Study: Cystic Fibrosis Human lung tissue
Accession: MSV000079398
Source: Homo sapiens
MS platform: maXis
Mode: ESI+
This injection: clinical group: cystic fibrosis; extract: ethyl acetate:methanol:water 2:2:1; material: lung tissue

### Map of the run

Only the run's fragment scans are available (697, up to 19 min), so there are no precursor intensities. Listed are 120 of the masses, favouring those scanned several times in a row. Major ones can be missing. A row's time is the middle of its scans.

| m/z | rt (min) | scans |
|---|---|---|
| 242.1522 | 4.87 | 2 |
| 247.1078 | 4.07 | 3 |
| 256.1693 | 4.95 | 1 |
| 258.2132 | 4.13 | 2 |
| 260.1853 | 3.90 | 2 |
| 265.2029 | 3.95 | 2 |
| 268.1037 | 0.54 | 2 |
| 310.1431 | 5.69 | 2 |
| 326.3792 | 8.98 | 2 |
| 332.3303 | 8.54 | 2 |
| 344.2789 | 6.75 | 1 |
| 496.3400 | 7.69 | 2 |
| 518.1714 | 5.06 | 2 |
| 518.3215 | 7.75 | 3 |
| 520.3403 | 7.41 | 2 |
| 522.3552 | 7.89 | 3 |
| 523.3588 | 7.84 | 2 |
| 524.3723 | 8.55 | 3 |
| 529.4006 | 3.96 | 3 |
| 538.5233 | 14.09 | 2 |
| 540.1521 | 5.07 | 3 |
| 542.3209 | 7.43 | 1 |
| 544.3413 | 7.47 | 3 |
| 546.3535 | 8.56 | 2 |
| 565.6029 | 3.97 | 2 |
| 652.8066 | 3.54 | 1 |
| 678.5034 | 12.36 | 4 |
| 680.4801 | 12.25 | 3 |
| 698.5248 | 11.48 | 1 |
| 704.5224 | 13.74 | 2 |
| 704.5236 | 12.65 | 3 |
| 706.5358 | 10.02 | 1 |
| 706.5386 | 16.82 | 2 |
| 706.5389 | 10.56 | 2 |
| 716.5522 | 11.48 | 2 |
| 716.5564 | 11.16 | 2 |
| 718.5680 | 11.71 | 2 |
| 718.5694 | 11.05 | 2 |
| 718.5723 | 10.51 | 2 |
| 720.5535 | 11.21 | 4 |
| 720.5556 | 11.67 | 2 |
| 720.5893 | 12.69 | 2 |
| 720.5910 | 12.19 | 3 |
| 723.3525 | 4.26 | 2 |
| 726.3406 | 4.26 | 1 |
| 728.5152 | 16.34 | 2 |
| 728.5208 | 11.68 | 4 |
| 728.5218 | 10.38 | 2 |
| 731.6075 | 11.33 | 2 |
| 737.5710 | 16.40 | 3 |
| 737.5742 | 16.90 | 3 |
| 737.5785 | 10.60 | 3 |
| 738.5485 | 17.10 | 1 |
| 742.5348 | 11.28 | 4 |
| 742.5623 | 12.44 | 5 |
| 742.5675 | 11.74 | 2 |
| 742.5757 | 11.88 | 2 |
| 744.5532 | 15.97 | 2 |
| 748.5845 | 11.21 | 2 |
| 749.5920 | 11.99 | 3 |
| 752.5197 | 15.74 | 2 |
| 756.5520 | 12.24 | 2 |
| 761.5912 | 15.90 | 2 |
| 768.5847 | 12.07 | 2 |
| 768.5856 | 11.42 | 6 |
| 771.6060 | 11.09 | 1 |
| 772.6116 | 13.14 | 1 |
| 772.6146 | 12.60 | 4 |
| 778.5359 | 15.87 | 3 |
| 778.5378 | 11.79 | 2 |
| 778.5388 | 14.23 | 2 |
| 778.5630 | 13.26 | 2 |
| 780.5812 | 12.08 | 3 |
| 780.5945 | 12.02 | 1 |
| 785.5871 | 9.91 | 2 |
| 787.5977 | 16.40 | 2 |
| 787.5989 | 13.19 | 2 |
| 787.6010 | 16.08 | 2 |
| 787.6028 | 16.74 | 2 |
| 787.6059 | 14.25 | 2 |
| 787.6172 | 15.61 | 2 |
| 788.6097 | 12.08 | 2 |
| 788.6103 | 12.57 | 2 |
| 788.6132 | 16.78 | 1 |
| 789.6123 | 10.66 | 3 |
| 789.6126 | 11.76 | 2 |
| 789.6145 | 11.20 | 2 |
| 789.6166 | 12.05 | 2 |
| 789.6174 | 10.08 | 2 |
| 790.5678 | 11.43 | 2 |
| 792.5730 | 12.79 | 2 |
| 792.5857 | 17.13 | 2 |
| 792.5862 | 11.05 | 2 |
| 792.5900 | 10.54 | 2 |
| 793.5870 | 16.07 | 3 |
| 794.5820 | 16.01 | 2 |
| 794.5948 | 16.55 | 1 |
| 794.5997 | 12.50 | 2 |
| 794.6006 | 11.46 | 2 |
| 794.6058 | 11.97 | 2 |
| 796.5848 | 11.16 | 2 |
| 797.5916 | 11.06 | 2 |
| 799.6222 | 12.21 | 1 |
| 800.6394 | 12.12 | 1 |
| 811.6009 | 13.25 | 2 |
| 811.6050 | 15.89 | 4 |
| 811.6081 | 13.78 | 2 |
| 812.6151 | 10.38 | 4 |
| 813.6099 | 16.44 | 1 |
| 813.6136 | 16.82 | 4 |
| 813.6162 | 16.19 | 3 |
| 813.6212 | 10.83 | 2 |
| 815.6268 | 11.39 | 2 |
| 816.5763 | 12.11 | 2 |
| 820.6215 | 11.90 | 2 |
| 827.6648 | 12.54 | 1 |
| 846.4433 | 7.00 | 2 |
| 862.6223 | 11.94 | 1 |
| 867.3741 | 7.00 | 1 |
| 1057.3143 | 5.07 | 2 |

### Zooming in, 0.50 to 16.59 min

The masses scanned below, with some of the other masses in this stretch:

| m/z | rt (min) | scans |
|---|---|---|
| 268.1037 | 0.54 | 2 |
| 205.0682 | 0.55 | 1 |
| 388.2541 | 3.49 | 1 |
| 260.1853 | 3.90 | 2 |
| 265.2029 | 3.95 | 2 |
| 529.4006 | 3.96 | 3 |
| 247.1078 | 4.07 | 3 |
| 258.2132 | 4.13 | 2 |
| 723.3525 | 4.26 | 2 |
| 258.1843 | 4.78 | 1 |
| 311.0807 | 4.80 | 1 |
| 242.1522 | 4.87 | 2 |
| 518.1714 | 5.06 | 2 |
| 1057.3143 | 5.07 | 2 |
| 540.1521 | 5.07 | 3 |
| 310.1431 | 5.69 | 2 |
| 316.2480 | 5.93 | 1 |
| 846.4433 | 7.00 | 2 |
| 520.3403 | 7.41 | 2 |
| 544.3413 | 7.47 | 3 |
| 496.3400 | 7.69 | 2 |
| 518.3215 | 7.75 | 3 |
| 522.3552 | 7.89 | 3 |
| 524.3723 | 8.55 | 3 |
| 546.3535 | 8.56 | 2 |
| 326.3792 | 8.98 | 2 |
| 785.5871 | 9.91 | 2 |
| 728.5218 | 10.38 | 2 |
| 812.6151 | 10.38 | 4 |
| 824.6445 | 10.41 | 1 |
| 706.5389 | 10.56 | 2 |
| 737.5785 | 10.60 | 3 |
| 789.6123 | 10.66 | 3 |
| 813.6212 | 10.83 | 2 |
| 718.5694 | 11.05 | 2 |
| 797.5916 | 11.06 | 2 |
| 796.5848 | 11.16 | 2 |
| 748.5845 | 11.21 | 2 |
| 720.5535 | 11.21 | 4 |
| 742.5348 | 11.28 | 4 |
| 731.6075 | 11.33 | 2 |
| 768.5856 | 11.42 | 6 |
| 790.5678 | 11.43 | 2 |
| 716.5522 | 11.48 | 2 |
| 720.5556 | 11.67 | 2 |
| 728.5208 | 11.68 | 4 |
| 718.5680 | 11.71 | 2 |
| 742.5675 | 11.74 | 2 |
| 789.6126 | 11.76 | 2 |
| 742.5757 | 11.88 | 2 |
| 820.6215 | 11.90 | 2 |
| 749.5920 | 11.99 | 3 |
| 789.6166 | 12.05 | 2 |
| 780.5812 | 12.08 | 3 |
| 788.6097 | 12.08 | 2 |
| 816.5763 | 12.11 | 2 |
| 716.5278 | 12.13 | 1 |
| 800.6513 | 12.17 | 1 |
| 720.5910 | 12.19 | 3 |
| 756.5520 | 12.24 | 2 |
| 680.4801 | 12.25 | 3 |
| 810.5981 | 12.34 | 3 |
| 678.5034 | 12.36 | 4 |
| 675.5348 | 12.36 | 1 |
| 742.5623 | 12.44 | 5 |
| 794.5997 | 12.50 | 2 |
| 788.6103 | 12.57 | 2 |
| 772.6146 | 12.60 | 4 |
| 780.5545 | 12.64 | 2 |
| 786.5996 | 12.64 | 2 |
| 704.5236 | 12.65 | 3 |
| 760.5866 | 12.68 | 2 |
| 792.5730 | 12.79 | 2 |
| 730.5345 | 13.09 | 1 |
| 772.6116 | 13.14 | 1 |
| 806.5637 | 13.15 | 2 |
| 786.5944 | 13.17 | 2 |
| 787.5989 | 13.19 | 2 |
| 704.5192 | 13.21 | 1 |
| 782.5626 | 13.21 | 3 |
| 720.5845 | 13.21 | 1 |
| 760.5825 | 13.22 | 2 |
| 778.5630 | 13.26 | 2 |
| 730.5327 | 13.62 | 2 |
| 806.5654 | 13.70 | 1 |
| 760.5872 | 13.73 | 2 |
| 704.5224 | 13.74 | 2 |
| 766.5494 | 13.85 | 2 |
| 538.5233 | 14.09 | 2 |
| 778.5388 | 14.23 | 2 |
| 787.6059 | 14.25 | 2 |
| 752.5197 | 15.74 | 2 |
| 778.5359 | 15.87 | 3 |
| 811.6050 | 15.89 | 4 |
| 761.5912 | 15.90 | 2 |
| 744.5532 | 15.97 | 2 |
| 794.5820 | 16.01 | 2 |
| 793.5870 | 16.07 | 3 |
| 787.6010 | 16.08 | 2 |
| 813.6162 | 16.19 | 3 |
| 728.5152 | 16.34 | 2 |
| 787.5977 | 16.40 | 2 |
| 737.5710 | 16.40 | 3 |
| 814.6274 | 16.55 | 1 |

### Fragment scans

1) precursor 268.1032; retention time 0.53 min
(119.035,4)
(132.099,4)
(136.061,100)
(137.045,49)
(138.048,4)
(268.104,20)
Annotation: [M+H]+ of C10H13N5O4, probably Adenosine, Nc1ncnc2c1ncn2C1OC(CO)C(O)C1O. Class: Purine nucleosides.
Ranked candidates for C10H13N5O4 [M+H]+: Adenosine, Nc1ncnc2c1ncn2C1OC(CO)C(O)C1O 83% | none of these 17%
Peaks: 136.061 C5H6N5+ protonated adenine | 137.045 C5H5N4O+ | 268.104 precursor

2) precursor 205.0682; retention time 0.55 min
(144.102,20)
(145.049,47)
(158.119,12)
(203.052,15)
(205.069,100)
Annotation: Best ion formula, uncertain: C6H14NaO6+.
Ranked candidates for C6H14O6 [M+Na]+: Mannitol, OCC(O)C(O)C(O)C(O)CO 14% | none of these 86%
Peaks: 145.049 C6H9O4+ | 205.069 precursor

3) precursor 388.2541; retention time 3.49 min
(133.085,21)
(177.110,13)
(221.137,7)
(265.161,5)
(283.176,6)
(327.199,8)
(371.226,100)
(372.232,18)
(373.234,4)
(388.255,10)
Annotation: [M+NH4]+ of C16H34O9, probably Octaethylene glycol, OCCOCCOCCOCCOCCOCCOCCOCCO. Class: Organooxygen compounds.
Ranked candidates for C16H34O9 [M+NH4]+: Octaethylene glycol, OCCOCCOCCOCCOCCOCCOCCOCCO 89% | none of these 11%
Peaks: 133.085 C6H13O3+ | 283.176 C12H27O7+ | 327.199 C14H31O8+ loss of C2H7NO | 371.226 C16H35O9+ loss of NH3 | 388.255 precursor

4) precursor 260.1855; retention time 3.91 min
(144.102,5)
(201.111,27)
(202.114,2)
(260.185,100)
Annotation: Best ion formula, uncertain: C13H26NO4+. This scan alone may not settle the call.
Peaks: 144.102 C7H14NO2+ | 201.111 C10H17O4+ loss of C3H9N | 260.185 precursor

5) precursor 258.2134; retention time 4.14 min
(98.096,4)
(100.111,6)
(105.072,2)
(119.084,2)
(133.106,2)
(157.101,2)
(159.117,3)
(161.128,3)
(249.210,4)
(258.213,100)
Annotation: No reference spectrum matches. No confident formula. Small ions: 100.111 C6H14N+.

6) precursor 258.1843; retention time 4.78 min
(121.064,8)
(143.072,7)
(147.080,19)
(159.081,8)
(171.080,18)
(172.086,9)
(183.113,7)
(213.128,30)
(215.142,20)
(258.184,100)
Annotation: Tentatively 3-Methoxymorphinan, COc1ccc2c(c1)C13CCCCC1C(C2)NCC3 (C17H23NO, [M+H]+).
Ranked candidates for C17H23NO [M+H]+: 3-Methoxymorphinan, COc1ccc2c(c1)C13CCCCC1C(C2)NCC3 50% | COc1ccc2c(c1)C13CCCCC1(CCN3)CC2 5% | Cc1cc(O)cc2c1CC1NCCC23CCCCC13 4% | Cc1c(O)ccc2c1CC1NCCC23CCCCC13 3% | none of these 38%
Peaks: 121.064 C8H9O+ | 147.080 C10H11O+ | 159.081 C11H11O+ loss of C6H13N | 171.080 C12H11O+ loss of C5H13N | 213.128 C15H17O+ loss of C2H7N | 215.142 C15H19O+ loss of C2H5N | 258.184 precursor

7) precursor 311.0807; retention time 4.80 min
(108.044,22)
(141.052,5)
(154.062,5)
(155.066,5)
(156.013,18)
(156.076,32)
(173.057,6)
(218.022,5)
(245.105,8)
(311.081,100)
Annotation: [M+H]+ of C12H14N4O4S, probably Sulfadimethoxine, COc1cc(NS(=O)(=O)c2ccc(N)cc2)nc(OC)n1. Class: Benzene and substituted derivatives.
Ranked candidates for C12H14N4O4S [M+H]+: Sulfadimethoxine, COc1cc(NS(=O)(=O)c2ccc(N)cc2)nc(OC)n1 78% | sulphamoprine, COc1cc(OC)nc(NS(=O)(=O)c2ccc(N)cc2)n1 9% | Sulfadoxine, COc1ncnc(NS(=O)(=O)c2ccc(N)cc2)c1OC 5% | none of these 8%
Peaks: 108.044 C6H6NO+ | 154.062 C6H8N3O2+ | 156.013 C6H6NO2S+ | 156.076 C6H10N3O2+ | 173.057 C6H9N2O4+ | 245.105 C12H13N4O2+ loss of H2O2S | 311.081 precursor

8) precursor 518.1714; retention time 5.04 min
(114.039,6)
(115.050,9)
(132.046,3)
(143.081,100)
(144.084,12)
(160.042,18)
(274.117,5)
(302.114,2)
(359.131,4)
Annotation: Neutral formula C23H27N5O7S ([M+H]+); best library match piperacillin, SMILES CCN1CCN(C(=O)NC(C(=O)NC2C(=O)N3C2SC(C)(C)C3C(=O)O)c2ccccc2)C(=O)C1=O.
Peaks: 115.050 C4H7N2O2+ | 143.081 C6H11N2O2+ | 160.042 C6H10NO2S+

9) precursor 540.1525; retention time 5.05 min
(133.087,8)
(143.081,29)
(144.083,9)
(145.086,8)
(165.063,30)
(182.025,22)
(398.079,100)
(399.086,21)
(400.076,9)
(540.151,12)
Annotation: Comes out with scan 8, and together they fit one molecule, C23H27N5O7S, as [M+H]+ there and [M+Na]+ here. [M+Na]+ of C23H27N5O7S; probably piperacillin, CCN1CCN(C(=O)NC(C(=O)NC2C(=O)N3C2SC(C)(C)C3C(=O)O)c2ccccc2)C(=O)C1=O or a near isomer. Class: Carboxylic acids and derivatives.
Peaks: 133.087 C6H13O3+ | 143.081 C6H11N2O2+ | 540.151 precursor

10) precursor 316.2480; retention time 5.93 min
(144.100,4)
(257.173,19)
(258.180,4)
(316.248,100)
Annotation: The ion is C17H34NO4+. Class: Fatty Acyls.
Peaks: 257.173 C14H25O4+ loss of C3H9N | 316.248 precursor

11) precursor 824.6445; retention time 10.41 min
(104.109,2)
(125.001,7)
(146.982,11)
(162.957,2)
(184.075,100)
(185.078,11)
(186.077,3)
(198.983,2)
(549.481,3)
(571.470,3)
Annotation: [M+H]+ of PC O-40:4, C48H90NO7P.

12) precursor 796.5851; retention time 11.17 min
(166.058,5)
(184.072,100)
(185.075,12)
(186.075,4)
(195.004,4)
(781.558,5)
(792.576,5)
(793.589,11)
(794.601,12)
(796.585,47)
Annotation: The ion is C45H83NO8P+. Class: Glycerophospholipids.
Peaks: 195.004 C5H8O6P+ | 796.585 precursor

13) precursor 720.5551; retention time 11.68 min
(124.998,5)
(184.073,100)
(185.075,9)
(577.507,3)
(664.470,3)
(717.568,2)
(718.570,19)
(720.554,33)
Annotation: Level 3: PC 31:0 | C39H78NO8P | [M+H]+.

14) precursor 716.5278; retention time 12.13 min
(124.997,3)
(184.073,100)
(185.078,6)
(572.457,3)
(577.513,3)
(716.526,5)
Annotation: Best ion formula, uncertain: C39H75NO8P+.

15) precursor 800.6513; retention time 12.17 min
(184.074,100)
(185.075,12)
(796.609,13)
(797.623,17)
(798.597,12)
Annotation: Level 3: PC O-38:2 | C46H90NO7P | [M+H]+. Only the total of carbons and double bonds is known.

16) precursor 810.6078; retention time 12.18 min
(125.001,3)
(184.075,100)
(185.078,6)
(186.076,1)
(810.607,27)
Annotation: Likely formula C46H84NO8P ([M+H]+, ion C46H85NO8P+). Class: Glycerophospholipids.

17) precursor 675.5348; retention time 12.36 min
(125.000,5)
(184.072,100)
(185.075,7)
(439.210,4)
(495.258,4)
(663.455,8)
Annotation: Likely formula C37H75N2O6P ([M+H]+, ion C37H76N2O6P+).

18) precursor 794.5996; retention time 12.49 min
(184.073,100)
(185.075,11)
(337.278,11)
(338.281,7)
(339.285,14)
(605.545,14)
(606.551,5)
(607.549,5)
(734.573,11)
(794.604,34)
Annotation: The ion is C44H86NNaO7P+. Class: Glycerophospholipids. This ion alone may not settle the call.
Peaks: 339.285 C19H40NaO3+ | 734.573 C42H82NNaO5P+ loss of C2H4O2 | 794.604 precursor

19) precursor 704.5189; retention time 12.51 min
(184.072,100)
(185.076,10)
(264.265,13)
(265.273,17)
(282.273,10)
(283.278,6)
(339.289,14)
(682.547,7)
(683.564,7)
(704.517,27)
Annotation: PC 30:1, C38H74NO8P, [M+H]+; phosphatidylcholine by its class-specific fragments.
Peaks: 339.289 C21H39O3+ | 704.517 precursor

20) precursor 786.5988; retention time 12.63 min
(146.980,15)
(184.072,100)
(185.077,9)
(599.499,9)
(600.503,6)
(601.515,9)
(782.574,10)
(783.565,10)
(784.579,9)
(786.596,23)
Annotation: The ion is C44H85NO8P+. Class: Glycerophospholipids.
Peaks: 601.515 C39H69O4+ | 786.596 precursor

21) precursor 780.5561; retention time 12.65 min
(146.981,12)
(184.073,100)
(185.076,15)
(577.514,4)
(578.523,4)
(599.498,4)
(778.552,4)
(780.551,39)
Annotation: Likely formula C44H78NO8P ([M+H]+, ion C44H79NO8P+). Class: Glycerophospholipids.

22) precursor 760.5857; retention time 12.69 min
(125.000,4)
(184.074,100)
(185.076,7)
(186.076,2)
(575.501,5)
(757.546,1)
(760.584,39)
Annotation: phosphatidylcholine; PC 34:1; C42H82NO8P; [M+H]+.
Peaks: 575.501 C37H67O4+ | 760.584 precursor

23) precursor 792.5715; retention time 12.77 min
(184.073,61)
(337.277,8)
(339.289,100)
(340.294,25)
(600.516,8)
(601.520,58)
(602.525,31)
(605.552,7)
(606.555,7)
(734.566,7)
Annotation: The ion is C42H83NO10P+. Class: Glycerophospholipids.
Peaks: 339.289 C21H39O3+ | 601.520 C39H69O4+ | 602.525 C35H73NO4P+ | 605.552 C39H73O4+ | 606.555 C35H77NO4P+ | 734.566 C40H81NO8P+ loss of C2H2O2

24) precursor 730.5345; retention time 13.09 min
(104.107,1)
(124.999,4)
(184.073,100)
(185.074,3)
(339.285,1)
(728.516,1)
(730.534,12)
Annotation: [M+H]+ of PC 32:2, C40H76NO8P (rule-based lipid annotation).

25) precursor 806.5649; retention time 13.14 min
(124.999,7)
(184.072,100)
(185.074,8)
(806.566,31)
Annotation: Likely formula C46H80NO8P ([M+H]+, ion C46H81NO8P+).

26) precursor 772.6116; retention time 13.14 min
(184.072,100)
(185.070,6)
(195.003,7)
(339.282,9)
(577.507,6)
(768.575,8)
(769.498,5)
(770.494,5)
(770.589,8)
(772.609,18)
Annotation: Likely formula C44H86NO7P ([M+H]+, ion C44H87NO7P+).
Peaks: 195.003 C5H8O6P+

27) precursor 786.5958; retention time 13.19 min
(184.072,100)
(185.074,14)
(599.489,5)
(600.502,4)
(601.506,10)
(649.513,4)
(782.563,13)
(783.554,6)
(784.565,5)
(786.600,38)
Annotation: The ion is C44H85NO8P+. Class: Glycerophospholipids.

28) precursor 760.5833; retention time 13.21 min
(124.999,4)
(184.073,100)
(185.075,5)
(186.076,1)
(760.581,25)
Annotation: Likely formula C42H82NO8P ([M+H]+, ion C42H83NO8P+). Class: Glycerophospholipids.

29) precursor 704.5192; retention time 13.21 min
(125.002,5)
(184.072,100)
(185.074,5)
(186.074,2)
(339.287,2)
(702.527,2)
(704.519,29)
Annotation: Lipid: PC 30:1 (C38H74NO8P, [M+H]+).

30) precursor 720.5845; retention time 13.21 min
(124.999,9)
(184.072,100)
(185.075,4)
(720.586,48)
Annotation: [M+H]+ of PC O-32:0, C40H82NO7P.

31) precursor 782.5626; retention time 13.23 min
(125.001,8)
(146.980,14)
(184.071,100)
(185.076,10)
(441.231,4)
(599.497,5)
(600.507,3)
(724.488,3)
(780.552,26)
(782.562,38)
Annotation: The ion is C42H82NNaO8P+. Class: Glycerophospholipids. This ion alone may not settle the call.
Peaks: 146.980 C2H5NaO4P+ | 782.562 precursor

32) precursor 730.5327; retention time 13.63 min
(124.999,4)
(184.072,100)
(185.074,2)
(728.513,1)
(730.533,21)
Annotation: Likely formula C40H76NO8P ([M+H]+, ion C40H77NO8P+). Class: Glycerophospholipids.

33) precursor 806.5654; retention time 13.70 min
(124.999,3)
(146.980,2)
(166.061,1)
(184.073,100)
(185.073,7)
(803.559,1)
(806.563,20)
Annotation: Level 3: PC 38:6 | C46H80NO8P | [M+H]+.

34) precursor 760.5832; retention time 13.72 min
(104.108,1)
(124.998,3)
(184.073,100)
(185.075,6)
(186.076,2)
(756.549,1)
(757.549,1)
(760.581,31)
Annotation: phosphatidylcholine; PC 34:1; C42H82NO8P; [M+H]+.

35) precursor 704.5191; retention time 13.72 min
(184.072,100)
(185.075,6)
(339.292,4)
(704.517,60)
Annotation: [M+H]+ of PC 30:1, C38H74NO8P.

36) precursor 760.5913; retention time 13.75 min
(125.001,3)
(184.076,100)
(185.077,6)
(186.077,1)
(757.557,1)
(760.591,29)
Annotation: Likely formula C42H82NO8P ([M+H]+, ion C42H83NO8P+). Class: Glycerophospholipids.

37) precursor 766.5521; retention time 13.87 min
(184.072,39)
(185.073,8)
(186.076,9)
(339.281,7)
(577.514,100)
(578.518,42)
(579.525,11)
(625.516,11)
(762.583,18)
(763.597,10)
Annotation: The ion is C40H81NO10P+. Class: Glycerophospholipids.
Peaks: 625.516 C34H74O7P+

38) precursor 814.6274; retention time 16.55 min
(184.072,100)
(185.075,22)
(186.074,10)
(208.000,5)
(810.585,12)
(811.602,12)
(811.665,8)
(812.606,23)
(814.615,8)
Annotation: Level 3: PC 38:2 | C46H88NO8P | [M+H]+. Only the total of carbons and double bonds is known.

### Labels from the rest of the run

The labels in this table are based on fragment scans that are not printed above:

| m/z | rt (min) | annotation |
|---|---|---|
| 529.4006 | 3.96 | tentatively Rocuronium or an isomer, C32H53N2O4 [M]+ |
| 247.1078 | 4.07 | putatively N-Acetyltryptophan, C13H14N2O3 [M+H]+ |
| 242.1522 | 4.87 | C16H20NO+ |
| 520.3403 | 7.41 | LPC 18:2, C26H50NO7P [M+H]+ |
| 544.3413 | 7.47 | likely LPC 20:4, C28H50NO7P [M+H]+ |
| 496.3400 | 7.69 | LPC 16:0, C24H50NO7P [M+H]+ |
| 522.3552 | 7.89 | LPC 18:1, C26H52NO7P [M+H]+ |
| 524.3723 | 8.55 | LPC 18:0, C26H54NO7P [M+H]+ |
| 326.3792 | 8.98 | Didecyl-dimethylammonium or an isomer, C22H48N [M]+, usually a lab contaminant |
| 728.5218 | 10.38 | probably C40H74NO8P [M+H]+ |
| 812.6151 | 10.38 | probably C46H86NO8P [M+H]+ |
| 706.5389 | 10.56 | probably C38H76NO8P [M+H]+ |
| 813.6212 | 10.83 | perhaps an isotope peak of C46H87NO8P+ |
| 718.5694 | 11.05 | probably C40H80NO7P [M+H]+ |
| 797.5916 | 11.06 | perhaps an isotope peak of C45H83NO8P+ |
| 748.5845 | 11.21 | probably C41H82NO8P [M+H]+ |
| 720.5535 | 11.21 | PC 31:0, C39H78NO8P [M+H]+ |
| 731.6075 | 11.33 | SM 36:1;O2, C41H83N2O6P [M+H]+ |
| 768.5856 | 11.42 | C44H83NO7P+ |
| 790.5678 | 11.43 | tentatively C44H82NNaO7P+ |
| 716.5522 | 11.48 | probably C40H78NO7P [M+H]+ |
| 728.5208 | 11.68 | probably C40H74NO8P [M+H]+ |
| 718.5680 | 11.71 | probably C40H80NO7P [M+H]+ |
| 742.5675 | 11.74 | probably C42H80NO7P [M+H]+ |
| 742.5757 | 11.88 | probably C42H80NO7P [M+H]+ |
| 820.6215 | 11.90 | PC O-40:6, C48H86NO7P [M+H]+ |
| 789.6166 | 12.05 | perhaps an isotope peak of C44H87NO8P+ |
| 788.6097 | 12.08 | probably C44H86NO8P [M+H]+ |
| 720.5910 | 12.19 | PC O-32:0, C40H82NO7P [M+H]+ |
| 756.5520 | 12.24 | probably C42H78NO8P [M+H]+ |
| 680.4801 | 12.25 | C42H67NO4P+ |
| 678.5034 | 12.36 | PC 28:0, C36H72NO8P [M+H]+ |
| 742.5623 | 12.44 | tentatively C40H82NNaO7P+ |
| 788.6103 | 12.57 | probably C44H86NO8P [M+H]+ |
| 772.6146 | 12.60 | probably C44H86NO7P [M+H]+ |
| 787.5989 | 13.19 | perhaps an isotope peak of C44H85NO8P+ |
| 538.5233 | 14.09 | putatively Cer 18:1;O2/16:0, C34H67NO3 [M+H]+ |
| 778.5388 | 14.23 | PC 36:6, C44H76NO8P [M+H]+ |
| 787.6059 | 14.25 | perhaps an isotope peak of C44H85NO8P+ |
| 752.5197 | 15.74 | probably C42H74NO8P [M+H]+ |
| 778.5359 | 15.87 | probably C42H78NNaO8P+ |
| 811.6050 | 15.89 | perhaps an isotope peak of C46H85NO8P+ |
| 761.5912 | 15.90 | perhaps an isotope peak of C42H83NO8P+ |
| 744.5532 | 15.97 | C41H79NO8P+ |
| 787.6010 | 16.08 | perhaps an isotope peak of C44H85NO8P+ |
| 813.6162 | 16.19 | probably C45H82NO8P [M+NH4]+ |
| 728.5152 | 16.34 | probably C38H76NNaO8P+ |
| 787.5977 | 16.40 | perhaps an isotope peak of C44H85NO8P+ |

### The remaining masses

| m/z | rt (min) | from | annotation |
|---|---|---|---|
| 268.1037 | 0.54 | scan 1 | likely Adenosine, C10H13N5O4 [M+H]+ |
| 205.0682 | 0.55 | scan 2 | tentatively C6H14NaO6+ |
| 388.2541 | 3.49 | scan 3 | likely Octaethylene glycol, C16H34O9 [M+NH4]+, usually a lab contaminant |
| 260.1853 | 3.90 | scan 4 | tentatively C13H26NO4+ |
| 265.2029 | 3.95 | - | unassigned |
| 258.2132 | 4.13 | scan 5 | unassigned |
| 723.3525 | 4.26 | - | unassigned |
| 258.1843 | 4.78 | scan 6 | tentatively 3-Methoxymorphinan, C17H23NO [M+H]+ |
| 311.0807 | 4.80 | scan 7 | likely Sulfadimethoxine, C12H14N4O4S [M+H]+, often an added standard |
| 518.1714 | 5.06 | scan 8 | putatively piperacillin, C23H27N5O7S [M+H]+ |
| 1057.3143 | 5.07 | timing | probably [2M+Na]+ of the molecule that gives 518.1714 (putatively piperacillin) |
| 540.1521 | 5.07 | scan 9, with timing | probably [M+Na]+ of the molecule that gives 518.1714 (putatively piperacillin) |
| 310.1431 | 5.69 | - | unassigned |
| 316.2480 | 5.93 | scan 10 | C17H34NO4+ |
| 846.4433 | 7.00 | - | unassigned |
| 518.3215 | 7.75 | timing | probably [M+Na]+ of the molecule that gives 496.3400 (LPC 16:0) |
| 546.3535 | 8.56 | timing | probably [M+Na]+ of the molecule that gives 524.3723 (LPC 18:0) |
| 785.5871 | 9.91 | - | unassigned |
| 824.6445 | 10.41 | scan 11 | PC O-40:4, C48H90NO7P [M+H]+ |
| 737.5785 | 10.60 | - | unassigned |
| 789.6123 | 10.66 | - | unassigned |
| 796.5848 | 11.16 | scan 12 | C45H83NO8P+ |
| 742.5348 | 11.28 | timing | probably [M+Na]+ of the molecule that gives 720.5535 (PC 31:0) |
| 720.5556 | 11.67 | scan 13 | PC 31:0, C39H78NO8P [M+H]+ |
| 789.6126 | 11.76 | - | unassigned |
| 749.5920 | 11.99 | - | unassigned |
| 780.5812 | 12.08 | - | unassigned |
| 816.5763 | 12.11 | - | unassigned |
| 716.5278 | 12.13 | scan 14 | tentatively C39H75NO8P+ |
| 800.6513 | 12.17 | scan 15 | PC O-38:2, C46H90NO7P [M+H]+ |
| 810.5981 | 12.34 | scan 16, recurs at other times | probably C46H84NO8P [M+H]+ (perhaps background, or a peak's tail) |
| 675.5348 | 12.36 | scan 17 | probably C37H75N2O6P [M+H]+ |
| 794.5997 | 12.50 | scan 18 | probably C44H86NNaO7P+ |
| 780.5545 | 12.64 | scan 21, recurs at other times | probably C44H78NO8P [M+H]+ (perhaps background, or a peak's tail) |
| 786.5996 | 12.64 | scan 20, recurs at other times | C44H85NO8P+ (perhaps background, or a peak's tail) |
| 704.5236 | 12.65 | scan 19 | PC 30:1, C38H74NO8P [M+H]+ |
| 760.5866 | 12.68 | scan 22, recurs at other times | PC 34:1, C42H82NO8P [M+H]+ (perhaps background, or a peak's tail) |
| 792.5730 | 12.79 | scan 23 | C42H83NO10P+ |
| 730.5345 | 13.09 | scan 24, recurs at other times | PC 32:2, C40H76NO8P [M+H]+ (perhaps background, or a peak's tail) |
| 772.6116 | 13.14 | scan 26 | probably C44H86NO7P [M+H]+ |
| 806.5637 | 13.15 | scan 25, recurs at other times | probably C46H80NO8P [M+H]+ (perhaps background, or a peak's tail) |
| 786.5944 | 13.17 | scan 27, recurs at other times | C44H85NO8P+ (perhaps background, or a peak's tail) |
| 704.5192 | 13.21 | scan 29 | PC 30:1, C38H74NO8P [M+H]+ |
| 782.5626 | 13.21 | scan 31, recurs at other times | probably C42H82NNaO8P+ (perhaps background, or a peak's tail) |
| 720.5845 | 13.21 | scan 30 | PC O-32:0, C40H82NO7P [M+H]+ |
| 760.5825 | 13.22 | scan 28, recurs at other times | probably C42H82NO8P [M+H]+ (perhaps background, or a peak's tail) |
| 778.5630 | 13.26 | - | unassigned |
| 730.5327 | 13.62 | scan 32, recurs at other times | probably C40H76NO8P [M+H]+ (perhaps background, or a peak's tail) |
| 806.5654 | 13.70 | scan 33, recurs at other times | PC 38:6, C46H80NO8P [M+H]+ (perhaps background, or a peak's tail) |
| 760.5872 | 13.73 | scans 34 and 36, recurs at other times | PC 34:1, C42H82NO8P [M+H]+ (perhaps background, or a peak's tail) |
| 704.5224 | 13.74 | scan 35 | PC 30:1, C38H74NO8P [M+H]+ |
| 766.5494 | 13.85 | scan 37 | C40H81NO10P+ |
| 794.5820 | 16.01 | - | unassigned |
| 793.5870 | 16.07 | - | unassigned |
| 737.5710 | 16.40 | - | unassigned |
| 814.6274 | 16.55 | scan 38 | PC 38:2, C46H88NO8P [M+H]+ |

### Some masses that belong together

- At 5.06 min, 3 masses probably come from one molecule, putatively piperacillin (C23H27N5O7S): 518.1714 [M+H]+, 540.1521 [M+Na]+ and 1057.3143 [2M+Na]+.
- At 7.69 min, 2 masses probably come from one molecule, LPC 16:0 (C24H50NO7P): 496.3400 [M+H]+ and 518.3215 [M+Na]+.
- At 8.55 min, 2 masses probably come from one molecule, LPC 18:0 (C26H54NO7P): 524.3723 [M+H]+ and 546.3535 [M+Na]+.
- At 11.21 min, 2 masses probably come from one molecule, PC 31:0 (C39H78NO8P): 720.5535 [M+H]+ and 742.5348 [M+Na]+.